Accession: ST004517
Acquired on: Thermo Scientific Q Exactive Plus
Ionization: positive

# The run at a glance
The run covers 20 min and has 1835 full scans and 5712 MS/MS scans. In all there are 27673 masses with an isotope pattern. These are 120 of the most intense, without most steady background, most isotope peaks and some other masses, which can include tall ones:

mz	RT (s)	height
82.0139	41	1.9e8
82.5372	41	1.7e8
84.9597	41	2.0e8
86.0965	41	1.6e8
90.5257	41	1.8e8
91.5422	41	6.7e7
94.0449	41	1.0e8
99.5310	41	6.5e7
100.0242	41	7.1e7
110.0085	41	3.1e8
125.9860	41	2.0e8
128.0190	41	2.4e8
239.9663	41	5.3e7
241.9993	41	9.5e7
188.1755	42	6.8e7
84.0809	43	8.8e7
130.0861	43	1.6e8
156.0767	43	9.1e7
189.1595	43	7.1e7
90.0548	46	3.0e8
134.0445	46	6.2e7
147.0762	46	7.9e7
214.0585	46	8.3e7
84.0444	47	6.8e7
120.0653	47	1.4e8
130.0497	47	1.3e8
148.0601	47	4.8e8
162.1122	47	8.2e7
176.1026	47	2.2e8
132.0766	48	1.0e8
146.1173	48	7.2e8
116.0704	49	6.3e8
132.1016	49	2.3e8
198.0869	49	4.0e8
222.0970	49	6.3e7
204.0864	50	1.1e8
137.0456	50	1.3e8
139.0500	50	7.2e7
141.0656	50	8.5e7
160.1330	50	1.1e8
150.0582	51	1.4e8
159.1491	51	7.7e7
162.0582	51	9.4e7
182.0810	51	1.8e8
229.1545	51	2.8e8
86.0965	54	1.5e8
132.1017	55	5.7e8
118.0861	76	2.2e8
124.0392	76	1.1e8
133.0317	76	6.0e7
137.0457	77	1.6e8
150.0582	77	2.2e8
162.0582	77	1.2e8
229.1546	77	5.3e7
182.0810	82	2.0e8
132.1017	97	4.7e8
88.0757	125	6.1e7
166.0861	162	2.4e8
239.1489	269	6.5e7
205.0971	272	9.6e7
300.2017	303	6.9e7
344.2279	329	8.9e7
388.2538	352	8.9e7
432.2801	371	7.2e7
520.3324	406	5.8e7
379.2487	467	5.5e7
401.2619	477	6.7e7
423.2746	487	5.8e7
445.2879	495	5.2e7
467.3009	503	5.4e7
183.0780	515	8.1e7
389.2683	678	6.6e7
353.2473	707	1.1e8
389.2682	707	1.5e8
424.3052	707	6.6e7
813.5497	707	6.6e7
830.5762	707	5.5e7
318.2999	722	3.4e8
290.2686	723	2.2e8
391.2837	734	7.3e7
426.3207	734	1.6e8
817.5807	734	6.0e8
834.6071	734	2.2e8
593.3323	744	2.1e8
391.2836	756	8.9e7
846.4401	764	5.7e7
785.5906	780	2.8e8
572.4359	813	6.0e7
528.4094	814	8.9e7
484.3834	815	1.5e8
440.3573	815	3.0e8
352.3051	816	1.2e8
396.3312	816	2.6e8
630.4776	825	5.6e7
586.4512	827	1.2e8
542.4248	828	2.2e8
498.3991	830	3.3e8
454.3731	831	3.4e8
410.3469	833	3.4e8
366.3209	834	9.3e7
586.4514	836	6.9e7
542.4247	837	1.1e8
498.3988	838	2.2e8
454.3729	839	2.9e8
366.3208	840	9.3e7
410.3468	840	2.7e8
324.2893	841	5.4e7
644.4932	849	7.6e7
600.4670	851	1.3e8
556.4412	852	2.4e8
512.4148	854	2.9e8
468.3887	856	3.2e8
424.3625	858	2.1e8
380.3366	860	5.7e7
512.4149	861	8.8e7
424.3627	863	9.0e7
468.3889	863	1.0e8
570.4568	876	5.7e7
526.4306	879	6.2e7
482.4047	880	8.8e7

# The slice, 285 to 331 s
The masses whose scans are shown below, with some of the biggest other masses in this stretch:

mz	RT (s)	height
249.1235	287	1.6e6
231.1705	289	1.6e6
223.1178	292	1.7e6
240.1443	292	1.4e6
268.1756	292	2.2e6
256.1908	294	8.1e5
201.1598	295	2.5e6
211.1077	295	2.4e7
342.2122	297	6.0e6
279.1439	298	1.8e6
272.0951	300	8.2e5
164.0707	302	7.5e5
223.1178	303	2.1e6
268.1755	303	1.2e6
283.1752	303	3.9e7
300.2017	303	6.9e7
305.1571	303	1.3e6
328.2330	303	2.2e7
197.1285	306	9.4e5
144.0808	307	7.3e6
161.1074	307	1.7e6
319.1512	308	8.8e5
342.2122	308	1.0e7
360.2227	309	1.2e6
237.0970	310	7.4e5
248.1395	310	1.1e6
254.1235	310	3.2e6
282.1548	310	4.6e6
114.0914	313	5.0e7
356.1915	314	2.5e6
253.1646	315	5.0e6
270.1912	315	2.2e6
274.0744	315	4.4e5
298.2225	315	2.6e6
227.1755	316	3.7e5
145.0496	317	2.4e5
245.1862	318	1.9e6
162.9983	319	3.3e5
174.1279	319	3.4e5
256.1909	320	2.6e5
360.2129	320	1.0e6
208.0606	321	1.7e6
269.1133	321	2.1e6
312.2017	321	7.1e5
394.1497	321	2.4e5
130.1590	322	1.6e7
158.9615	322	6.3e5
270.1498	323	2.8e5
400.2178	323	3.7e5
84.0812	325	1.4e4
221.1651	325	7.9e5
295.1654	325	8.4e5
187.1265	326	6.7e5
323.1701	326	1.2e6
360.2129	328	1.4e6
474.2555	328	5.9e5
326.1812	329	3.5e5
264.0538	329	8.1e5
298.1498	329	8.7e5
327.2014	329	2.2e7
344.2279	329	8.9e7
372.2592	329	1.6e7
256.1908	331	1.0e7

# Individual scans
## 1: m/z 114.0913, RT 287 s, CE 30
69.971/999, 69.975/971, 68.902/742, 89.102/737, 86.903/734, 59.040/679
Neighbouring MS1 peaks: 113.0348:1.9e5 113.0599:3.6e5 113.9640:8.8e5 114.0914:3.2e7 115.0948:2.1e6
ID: Ion formula C6H12NO+; adduct and structure open. Some main peaks are unassigned, so the spectrum may be mixed.

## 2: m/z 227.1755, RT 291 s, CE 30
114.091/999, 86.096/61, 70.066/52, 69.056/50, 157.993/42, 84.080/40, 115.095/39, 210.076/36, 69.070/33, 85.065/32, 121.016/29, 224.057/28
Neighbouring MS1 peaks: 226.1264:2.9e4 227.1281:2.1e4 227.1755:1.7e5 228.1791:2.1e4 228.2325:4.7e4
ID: Ion formula C12H23N2O2+; adduct and structure open. Estimated probability 0.99.
Fragment ions: 114.091 = C6H12NO+; 86.096 = C5H12N+; 70.066 = C4H8N+

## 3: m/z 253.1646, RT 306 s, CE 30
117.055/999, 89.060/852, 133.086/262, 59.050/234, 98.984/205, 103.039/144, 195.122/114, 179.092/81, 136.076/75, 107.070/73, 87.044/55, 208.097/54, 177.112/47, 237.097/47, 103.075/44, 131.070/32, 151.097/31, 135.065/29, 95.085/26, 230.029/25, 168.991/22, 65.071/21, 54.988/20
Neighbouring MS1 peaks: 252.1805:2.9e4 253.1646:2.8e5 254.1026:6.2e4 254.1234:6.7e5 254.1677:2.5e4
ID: C11H25O6+; most likely C11H24O6 as [M+H]+. No structure assigned. Estimated probability 0.97.
Fragment ions: 195.122 = C8H19O5+ (C3H6O lost); 179.092 = C7H15O5+ (C4H10O lost); 177.112 = C8H17O4+ (C3H8O2 lost); 117.055 = C5H9O3+; 107.070 = C4H11O3+; 103.075 = C5H11O2+; 103.039 = C4H7O3+; 89.060 = C4H9O2+; 87.044 = C4H7O2+; 59.050 = C3H7O+

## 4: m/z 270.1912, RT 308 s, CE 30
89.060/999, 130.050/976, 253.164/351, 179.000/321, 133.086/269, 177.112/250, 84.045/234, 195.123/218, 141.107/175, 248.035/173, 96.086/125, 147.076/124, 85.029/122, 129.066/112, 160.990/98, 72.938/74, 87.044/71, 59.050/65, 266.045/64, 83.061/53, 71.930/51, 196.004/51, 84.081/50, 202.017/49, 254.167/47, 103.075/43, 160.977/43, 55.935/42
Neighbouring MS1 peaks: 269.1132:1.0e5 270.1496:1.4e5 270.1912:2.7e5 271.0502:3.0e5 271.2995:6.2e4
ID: Appears at about the same time as scan 3, and the two masses fit one molecule, C11H24O6, as [M+H]+ there and [M+NH4]+ here. The ion is then C11H28NO6+.
Fragment ions: 253.164 = C11H25O6+ (NH3 lost); 195.123 = C8H19O5+ (C3H9NO lost); 177.112 = C8H17O4+; 103.075 = C5H11O2+; 89.060 = C4H9O2+; 87.044 = C4H7O2+; 85.029 = C4H5O2+; 59.050 = C3H7O+

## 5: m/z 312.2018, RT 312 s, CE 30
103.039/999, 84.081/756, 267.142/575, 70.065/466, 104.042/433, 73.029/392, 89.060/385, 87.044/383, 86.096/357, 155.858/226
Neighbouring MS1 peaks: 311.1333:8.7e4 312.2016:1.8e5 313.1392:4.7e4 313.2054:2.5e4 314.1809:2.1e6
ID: Tentative composition C13H30NO7+. The call may need more than this one scan. Estimated probability 0.83.
Fragment ions: 103.039 = C4H7O3+; 89.060 = C4H9O2+; 87.044 = C4H7O2+; 73.029 = C3H5O2+

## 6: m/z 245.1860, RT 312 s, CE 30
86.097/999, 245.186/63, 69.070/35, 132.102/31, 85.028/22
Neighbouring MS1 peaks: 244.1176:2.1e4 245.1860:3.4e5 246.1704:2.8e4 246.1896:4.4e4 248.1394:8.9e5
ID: C12H25N2O3+; most likely C12H24N2O3 as [M+H]+. No structure assigned. Estimated probability 1.00.
Fragment ions: 245.186 = precursor; 86.097 = C5H12N+
Ranked candidates for C12H24N2O3 [M+H]+: 0.06 Isoleucylisoleucine, CCC(C)C(N)C(=O)NC(C(=O)O)C(C)CC; 0.05 Leucylleucine, CC(C)CC(N)C(=O)NC(CC(C)C)C(=O)O; 0.05 H-Leu-Ile-OH, CCC(C)C(NC(=O)C(N)CC(C)C)C(=O)O; 0.04 H-Ile-Leu-OH, CCC(C)C(N)C(=O)NC(CC(C)C)C(=O)O; 0.80 other

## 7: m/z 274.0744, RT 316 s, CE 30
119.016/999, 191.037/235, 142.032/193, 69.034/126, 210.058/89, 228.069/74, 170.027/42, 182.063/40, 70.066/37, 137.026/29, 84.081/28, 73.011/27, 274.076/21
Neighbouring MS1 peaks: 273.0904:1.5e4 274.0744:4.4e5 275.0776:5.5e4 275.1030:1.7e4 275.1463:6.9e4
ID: Tentative composition C11H16NO5S+. Estimated probability 0.83.
Fragment ions: 274.076 = precursor; 228.069 = C10H14NO3S+ (CH2O2 lost); 210.058 = C10H12NO2S+ (CH2O2 + H2O lost); 191.037 = C7H11O4S+ (C4H5NO lost); 170.027 = C7H8NO2S+; 142.032 = C6H8NOS+; 119.016 = C4H7O2S+; 69.034 = C4H5O+

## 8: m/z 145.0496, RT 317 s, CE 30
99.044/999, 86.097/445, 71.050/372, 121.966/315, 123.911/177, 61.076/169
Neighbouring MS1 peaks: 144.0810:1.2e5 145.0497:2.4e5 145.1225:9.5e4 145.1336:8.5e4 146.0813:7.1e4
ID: Mass differences fit CH2O2 to 99.044, C2H2O3 to 71.050. Small ions: 99.044 C5H7O2+, 71.050 C4H7O+.

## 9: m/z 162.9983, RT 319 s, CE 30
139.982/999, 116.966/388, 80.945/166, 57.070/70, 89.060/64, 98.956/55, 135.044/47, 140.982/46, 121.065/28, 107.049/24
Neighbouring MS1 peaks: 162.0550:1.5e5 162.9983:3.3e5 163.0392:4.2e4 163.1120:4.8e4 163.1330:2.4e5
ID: Reads as inorganic or metal-containing ion. Estimated probability 0.80. The spectrum may be mixed.

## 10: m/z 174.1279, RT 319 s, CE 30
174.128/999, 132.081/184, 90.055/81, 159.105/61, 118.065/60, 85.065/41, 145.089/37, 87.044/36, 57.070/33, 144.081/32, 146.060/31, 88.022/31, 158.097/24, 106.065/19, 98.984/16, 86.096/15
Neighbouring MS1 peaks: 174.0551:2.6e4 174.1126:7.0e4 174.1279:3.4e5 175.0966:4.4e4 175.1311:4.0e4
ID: [M+H]+ of C12H15N; best candidate, uncertain: 2,2,4-Trimethyl-1,2-dihydroquinoline, CC1=CC(C)(C)Nc2ccccc21. Estimated probability 0.62.
Fragment ions: 174.128 = precursor; 159.105 = C11H13N+•; 158.097 = C11H12N+ (CH4 lost); 145.089 = C10H11N+•; 144.081 = C10H10N+ (C2H6 lost); 132.081 = C9H10N+ (C3H6 lost); 118.065 = C8H8N+ (C4H8 lost); 106.065 = C7H8N+ (C5H8 lost); 86.096 = C5H12N+ (C7H4 lost); 57.070 = C4H9+
Ranked candidates for C12H15N [M+H]+: 0.62 2,2,4-Trimethyl-1,2-dihydroquinoline, CC1=CC(C)(C)Nc2ccccc21; 0.38 other

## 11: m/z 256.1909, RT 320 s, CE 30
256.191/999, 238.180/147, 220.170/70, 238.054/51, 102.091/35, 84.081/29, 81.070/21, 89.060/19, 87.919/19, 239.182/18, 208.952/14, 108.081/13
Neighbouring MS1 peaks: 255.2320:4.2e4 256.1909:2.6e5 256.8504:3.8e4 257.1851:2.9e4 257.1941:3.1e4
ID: Tentative composition C14H26NO3+. Estimated probability 0.87.
Fragment ions: 256.191 = precursor; 238.180 = C14H24NO2+ (H2O lost); 220.170 = C14H22NO+ (2 H2O lost); 108.081 = C7H10N+; 102.091 = C5H12NO+; 84.081 = C5H10N+; 81.070 = C6H9+

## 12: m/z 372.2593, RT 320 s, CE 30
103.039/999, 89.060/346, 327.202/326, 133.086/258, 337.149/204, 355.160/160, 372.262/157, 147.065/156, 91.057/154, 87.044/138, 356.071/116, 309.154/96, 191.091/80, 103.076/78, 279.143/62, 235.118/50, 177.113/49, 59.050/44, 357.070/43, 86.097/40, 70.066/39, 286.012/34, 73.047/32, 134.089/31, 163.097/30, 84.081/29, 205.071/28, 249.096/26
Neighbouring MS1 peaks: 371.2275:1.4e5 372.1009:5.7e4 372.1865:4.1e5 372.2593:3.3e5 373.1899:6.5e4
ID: C16H38NO8+; most likely C16H34O8 as [M+NH4]+. No structure assigned. Estimated probability 0.79. The spectrum may be mixed.
Fragment ions: 372.262 = precursor; 327.202 = C14H31O8+ (C2H7N lost); 191.091 = C8H15O5+; 177.113 = C8H17O4+; 147.065 = C6H11O4+; 103.076 = C5H11O2+; 103.039 = C4H7O3+; 89.060 = C4H9O2+; 87.044 = C4H7O2+; 59.050 = C3H7O+
Ranked candidates for C16H34O8 [M+NH4]+: 0.13 CCOCCOCCOCCOCCOCCOCCOCCO; 0.87 other

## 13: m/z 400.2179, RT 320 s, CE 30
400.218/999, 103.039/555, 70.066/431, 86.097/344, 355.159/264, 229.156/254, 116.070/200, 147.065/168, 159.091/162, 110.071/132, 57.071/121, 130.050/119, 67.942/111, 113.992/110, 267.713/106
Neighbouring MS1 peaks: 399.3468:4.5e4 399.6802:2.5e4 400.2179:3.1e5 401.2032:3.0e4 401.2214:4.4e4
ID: Mass differences fit C2H7N to 355.159. Small ions: 159.091 C10H11N2+, 130.050 C5H8NO3+, 116.070 C5H10NO2+, 110.071 C5H8N3+, 103.039 C4H7O3+, 86.097 C5H12N+, 70.066 C4H8N+.

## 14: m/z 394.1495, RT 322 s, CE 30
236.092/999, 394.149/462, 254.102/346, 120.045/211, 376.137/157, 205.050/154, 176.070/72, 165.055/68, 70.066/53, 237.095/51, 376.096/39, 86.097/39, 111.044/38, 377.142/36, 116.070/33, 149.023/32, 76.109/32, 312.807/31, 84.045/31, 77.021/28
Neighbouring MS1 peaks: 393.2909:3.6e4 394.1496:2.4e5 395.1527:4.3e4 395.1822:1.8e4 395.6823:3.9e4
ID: Tentative composition C19H24NO8+. Estimated probability 0.50.
Fragment ions: 394.149 = precursor; 254.102 = C12H16NO5+; 236.092 = C12H14NO4+; 205.050 = C11H9O4+; 176.070 = C10H10NO2+; 165.055 = C9H9O3+; 120.045 = C7H6NO+; 70.066 = C4H8N+

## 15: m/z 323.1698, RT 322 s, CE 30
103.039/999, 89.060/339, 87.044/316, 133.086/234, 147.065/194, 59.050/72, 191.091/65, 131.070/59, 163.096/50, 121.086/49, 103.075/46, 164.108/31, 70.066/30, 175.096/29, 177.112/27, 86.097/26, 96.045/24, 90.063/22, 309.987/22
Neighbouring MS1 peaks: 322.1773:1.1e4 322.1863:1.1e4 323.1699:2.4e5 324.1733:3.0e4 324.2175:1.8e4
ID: Ion formula C14H27O8+; adduct and structure open. Estimated probability 1.00.
Fragment ions: 191.091 = C8H15O5+; 163.096 = C7H15O4+; 147.065 = C6H11O4+; 131.070 = C6H11O3+; 121.086 = C5H13O3+; 103.075 = C5H11O2+; 103.039 = C4H7O3+; 89.060 = C4H9O2+; 87.044 = C4H7O2+; 59.050 = C3H7O+
Ranked candidates for C14H26O8 [M+H]+: 0.43 1,4,7,10,13,16,19-heptaoxacyclohenicosan-2-one, O=C1COCCOCCOCCOCCOCCOCCO1; 0.57 other

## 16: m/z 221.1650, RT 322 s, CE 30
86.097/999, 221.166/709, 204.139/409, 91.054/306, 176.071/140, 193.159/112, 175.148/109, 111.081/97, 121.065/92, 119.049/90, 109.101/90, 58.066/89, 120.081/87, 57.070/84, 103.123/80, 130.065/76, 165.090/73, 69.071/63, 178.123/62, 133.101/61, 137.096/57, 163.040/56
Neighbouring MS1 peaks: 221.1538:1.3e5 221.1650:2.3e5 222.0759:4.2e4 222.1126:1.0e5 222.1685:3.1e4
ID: C13H21N2O+; most likely C13H20N2O as [M+H]+. No structure assigned. Estimated probability 0.93.
Fragment ions: 221.166 = precursor; 204.139 = C13H18NO+ (NH3 lost); 178.123 = C11H16NO+ (C2H5N lost); 137.096 = C9H13O+ (C4H8N2 lost); 121.065 = C8H9O+; 120.081 = C8H10N+; 119.049 = C8H7O+; 111.081 = C7H11O+; 109.101 = C8H13+; 103.123 = C5H15N2+; 91.054 = C7H7+; 86.097 = C5H12N+; 69.071 = C5H9+; 58.066 = C3H8N+; 57.070 = C4H9+
Ranked candidates for C13H20N2O [M+H]+: 0.23 N-(5-aminopentyl)-2-phenylacetamide, NCCCCCNC(=O)Cc1ccccc1 (in silico); 0.77 other

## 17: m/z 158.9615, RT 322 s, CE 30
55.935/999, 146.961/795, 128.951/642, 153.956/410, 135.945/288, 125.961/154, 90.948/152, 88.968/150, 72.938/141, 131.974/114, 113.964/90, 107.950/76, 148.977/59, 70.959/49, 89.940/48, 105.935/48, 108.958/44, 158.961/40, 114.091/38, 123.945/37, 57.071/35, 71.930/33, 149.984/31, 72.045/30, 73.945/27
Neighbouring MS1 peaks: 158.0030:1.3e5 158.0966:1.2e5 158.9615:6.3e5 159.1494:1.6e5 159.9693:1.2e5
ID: Reads as salt cluster ion. Estimated probability 0.80.

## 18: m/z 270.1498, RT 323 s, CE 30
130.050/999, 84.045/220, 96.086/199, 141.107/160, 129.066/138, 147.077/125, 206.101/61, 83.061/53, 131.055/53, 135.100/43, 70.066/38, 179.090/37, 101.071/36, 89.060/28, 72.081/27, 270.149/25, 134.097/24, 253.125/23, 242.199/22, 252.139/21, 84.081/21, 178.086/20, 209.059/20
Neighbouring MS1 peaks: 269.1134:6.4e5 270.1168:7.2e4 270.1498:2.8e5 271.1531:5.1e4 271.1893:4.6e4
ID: Mass differences fit C5H7NO3 to 141.107. Small ions: 84.045 C4H6NO+, 83.061 C4H7N2+.

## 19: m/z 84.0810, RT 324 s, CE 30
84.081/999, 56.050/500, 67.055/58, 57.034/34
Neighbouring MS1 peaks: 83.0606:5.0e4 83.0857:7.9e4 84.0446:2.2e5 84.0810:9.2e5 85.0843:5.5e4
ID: C5H10N+; most likely C5H9N as [M+H]+. No structure assigned. Estimated probability 0.70.
Fragment ions: 84.081 = precursor; 67.055 = C5H7+ (NH3 lost); 56.050 = C3H6N+ (C2H4 lost)
Ranked candidates for C5H9N [M+H]+: 0.24 Pentanenitrile, CCCCC#N; 0.04 2-methyl-3-methylideneazetidine, C=C1CNC1C; 0.72 other

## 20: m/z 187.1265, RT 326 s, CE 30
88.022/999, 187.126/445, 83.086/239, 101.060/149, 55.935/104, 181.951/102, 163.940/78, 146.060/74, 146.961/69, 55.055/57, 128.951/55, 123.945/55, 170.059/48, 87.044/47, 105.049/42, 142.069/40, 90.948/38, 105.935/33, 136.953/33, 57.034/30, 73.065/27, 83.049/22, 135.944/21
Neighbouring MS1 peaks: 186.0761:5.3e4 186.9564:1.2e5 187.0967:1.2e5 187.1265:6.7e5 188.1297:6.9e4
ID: Tentatively 3-cyclohexyl-1,1-dimethylthiourea, CN(C)C(=S)NC1CCCCC1 or a related isomer (C9H18N2S, [M+H]+). Estimated probability 0.52.
Fragment ions: 187.126 = precursor; 105.049 = C3H9N2S+ (C6H10 lost); 88.022 = C3H6NS+ (C6H13N lost); 83.086 = C6H11+; 55.055 = C4H7+
Ranked candidates for C9H18N2S [M+H]+: 0.46 3-cyclohexyl-1,1-dimethylthiourea, CN(C)C(=S)NC1CCCCC1; 0.54 other

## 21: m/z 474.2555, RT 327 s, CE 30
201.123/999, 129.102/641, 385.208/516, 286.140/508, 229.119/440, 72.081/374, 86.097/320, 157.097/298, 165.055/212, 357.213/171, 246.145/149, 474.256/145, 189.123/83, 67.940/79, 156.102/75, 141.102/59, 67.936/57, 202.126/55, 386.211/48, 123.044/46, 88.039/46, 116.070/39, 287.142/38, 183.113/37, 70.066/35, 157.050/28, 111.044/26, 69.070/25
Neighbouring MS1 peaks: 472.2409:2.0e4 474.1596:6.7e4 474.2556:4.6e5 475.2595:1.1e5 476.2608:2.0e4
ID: C20H36N5O8+; most likely C20H35N5O8 as [M+H]+. No structure assigned. Estimated probability 0.97.
Fragment ions: 474.256 = precursor; 385.208 = C17H29N4O6+ (C3H7NO2 lost); 357.213 = C16H29N4O5+; 286.140 = C12H20N3O5+; 246.145 = C10H20N3O4+; 229.119 = C10H17N2O4+; 201.123 = C9H17N2O3+; 189.123 = C8H17N2O3+; 165.055 = C9H9O3+; 157.097 = C7H13N2O2+; 156.102 = C8H14NO2+; 141.102 = C7H13N2O+; 129.102 = C6H13N2O+; 123.044 = C7H7O2+; 88.039 = C3H6NO2+; 86.097 = C5H12N+; 72.081 = C4H10N+

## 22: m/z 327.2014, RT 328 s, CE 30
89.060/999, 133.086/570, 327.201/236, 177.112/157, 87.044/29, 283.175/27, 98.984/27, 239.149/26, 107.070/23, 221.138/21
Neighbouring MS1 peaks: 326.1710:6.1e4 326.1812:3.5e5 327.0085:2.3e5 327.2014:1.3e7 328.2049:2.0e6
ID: Ion formula C14H31O8+; adduct and structure open. Estimated probability 1.00. Class: Organooxygen compounds.
Fragment ions: 327.201 = precursor; 177.112 = C8H17O4+; 89.060 = C4H9O2+

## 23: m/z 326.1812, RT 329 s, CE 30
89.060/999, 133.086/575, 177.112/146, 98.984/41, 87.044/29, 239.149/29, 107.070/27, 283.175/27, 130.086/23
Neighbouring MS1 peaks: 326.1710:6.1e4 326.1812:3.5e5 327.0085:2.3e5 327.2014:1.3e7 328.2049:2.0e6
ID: Ion formula C13H28NO8+; adduct and structure open. Estimated probability 0.92.
Fragment ions: 177.112 = C8H17O4+; 89.060 = C4H9O2+

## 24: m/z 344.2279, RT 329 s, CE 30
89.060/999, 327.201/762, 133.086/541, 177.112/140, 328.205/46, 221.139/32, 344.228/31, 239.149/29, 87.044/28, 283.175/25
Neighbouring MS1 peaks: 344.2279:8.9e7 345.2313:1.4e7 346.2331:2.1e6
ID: [M+NH4]+ of C14H30O8: heptaethylene glycol, OCCOCCOCCOCCOCCOCCOCCO. Estimated probability 0.96.
Fragment ions: 344.228 = precursor; 327.201 = C14H31O8+ (NH3 lost); 177.112 = C8H17O4+; 89.060 = C4H9O2+
Ranked candidates for C14H30O8 [M+NH4]+: 0.96 heptaethylene glycol, OCCOCCOCCOCCOCCOCCOCCO; 0.04 other

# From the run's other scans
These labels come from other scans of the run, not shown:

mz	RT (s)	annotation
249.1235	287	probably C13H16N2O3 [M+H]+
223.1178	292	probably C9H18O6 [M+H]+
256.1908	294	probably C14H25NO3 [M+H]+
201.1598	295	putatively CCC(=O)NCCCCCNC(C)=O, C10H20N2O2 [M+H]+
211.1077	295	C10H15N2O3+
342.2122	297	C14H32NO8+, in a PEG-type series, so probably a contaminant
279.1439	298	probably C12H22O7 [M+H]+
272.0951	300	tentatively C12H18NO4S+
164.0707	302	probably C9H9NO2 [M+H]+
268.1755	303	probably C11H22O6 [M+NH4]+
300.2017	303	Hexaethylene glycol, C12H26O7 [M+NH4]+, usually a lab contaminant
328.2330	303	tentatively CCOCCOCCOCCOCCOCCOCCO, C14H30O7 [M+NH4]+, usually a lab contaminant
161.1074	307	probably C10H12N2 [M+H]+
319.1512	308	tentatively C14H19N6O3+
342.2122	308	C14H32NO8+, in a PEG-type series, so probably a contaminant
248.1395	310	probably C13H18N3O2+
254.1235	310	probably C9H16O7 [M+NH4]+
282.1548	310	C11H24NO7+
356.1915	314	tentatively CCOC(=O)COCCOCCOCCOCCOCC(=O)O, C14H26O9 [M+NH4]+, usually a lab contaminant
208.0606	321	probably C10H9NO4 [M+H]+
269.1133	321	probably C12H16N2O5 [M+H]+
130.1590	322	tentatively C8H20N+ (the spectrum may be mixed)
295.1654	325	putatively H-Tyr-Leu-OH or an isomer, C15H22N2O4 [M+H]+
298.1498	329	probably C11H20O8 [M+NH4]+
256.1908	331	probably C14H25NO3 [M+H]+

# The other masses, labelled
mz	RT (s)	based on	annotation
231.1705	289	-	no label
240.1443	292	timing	probably [M+NH4]+ of the molecule that gives 223.1178 (C9H18O6)
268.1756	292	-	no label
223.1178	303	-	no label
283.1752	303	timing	probably [M+H]+ of the molecule that gives 300.2017 (Hexaethylene glycol), usually a lab contaminant
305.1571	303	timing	probably [M+Na]+ of the molecule that gives 300.2017 (Hexaethylene glycol), usually a lab contaminant
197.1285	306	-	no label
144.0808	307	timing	probably [M+H-NH3]+ of the molecule that gives 161.1074 (C10H12N2)
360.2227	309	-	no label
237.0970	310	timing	probably [M+H]+ of the molecule that gives 254.1235 (C9H16O7)
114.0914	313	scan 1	probably C6H12NO+ (the spectrum may be mixed)
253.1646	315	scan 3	probably C11H24O6 [M+H]+
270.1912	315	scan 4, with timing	probably [M+NH4]+ of the molecule that gives 253.1646 (C11H24O6)
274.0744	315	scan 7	tentatively C11H16NO5S+
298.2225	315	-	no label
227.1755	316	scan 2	C12H23N2O2+
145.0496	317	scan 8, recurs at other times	no label (perhaps background, or a peak's tail)
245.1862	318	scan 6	probably C12H24N2O3 [M+H]+
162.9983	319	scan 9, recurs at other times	probably an inorganic or metal-containing ion (perhaps background, or a peak's tail)
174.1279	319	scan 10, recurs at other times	tentatively 2,2,4-Trimethyl-1,2-dihydroquinoline, C12H15N [M+H]+, usually a lab contaminant (perhaps background, or a peak's tail)
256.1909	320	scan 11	tentatively C14H26NO3+
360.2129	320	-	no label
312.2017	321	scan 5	tentatively C13H30NO7+
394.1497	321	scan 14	tentatively C19H24NO8+
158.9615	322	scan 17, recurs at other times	probably a salt cluster ion (perhaps background, or a peak's tail)
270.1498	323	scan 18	no label
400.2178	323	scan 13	no label
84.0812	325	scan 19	probably C5H9N [M+H]+
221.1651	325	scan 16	probably C13H20N2O [M+H]+
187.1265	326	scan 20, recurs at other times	tentatively 3-cyclohexyl-1,1-dimethylthiourea or an isomer, C9H18N2S [M+H]+ (perhaps background, or a peak's tail)
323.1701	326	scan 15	C14H27O8+
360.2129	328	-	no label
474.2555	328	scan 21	probably C20H35N5O8 [M+H]+
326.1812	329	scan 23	C13H28NO8+
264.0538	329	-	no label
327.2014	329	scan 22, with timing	probably [M+H]+ of the molecule that gives 344.2279 (heptaethylene glycol), usually a lab contaminant
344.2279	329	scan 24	heptaethylene glycol, C14H30O8 [M+NH4]+, usually a lab contaminant
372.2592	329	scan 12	probably C16H34O8 [M+NH4]+ (the spectrum may be mixed), in a PEG-type series, so probably a contaminant

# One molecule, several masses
- At 292 s, 2 masses probably come from one molecule, C9H18O6: 223.1178 [M+H]+ and 240.1443 [M+NH4]+.
- At 303 s, 3 masses probably come from one molecule, Hexaethylene glycol (C12H26O7), usually a lab contaminant: 300.2017 [M+NH4]+, 283.1752 [M+H]+ and 305.1571 [M+Na]+.
- At 307 s, 2 masses probably come from one molecule, C10H12N2: 161.1074 [M+H]+ and 144.0808 [M+H-NH3]+.
- At 310 s, 2 masses probably come from one molecule, C9H16O7: 254.1235 [M+NH4]+ and 237.0970 [M+H]+.
- At 315 s, 2 masses probably come from one molecule, C11H24O6: 253.1646 [M+H]+ and 270.1912 [M+NH4]+.
- At 329 s, 2 masses probably come from one molecule, heptaethylene glycol (C14H30O8), usually a lab contaminant: 344.2279 [M+NH4]+ and 327.2014 [M+H]+.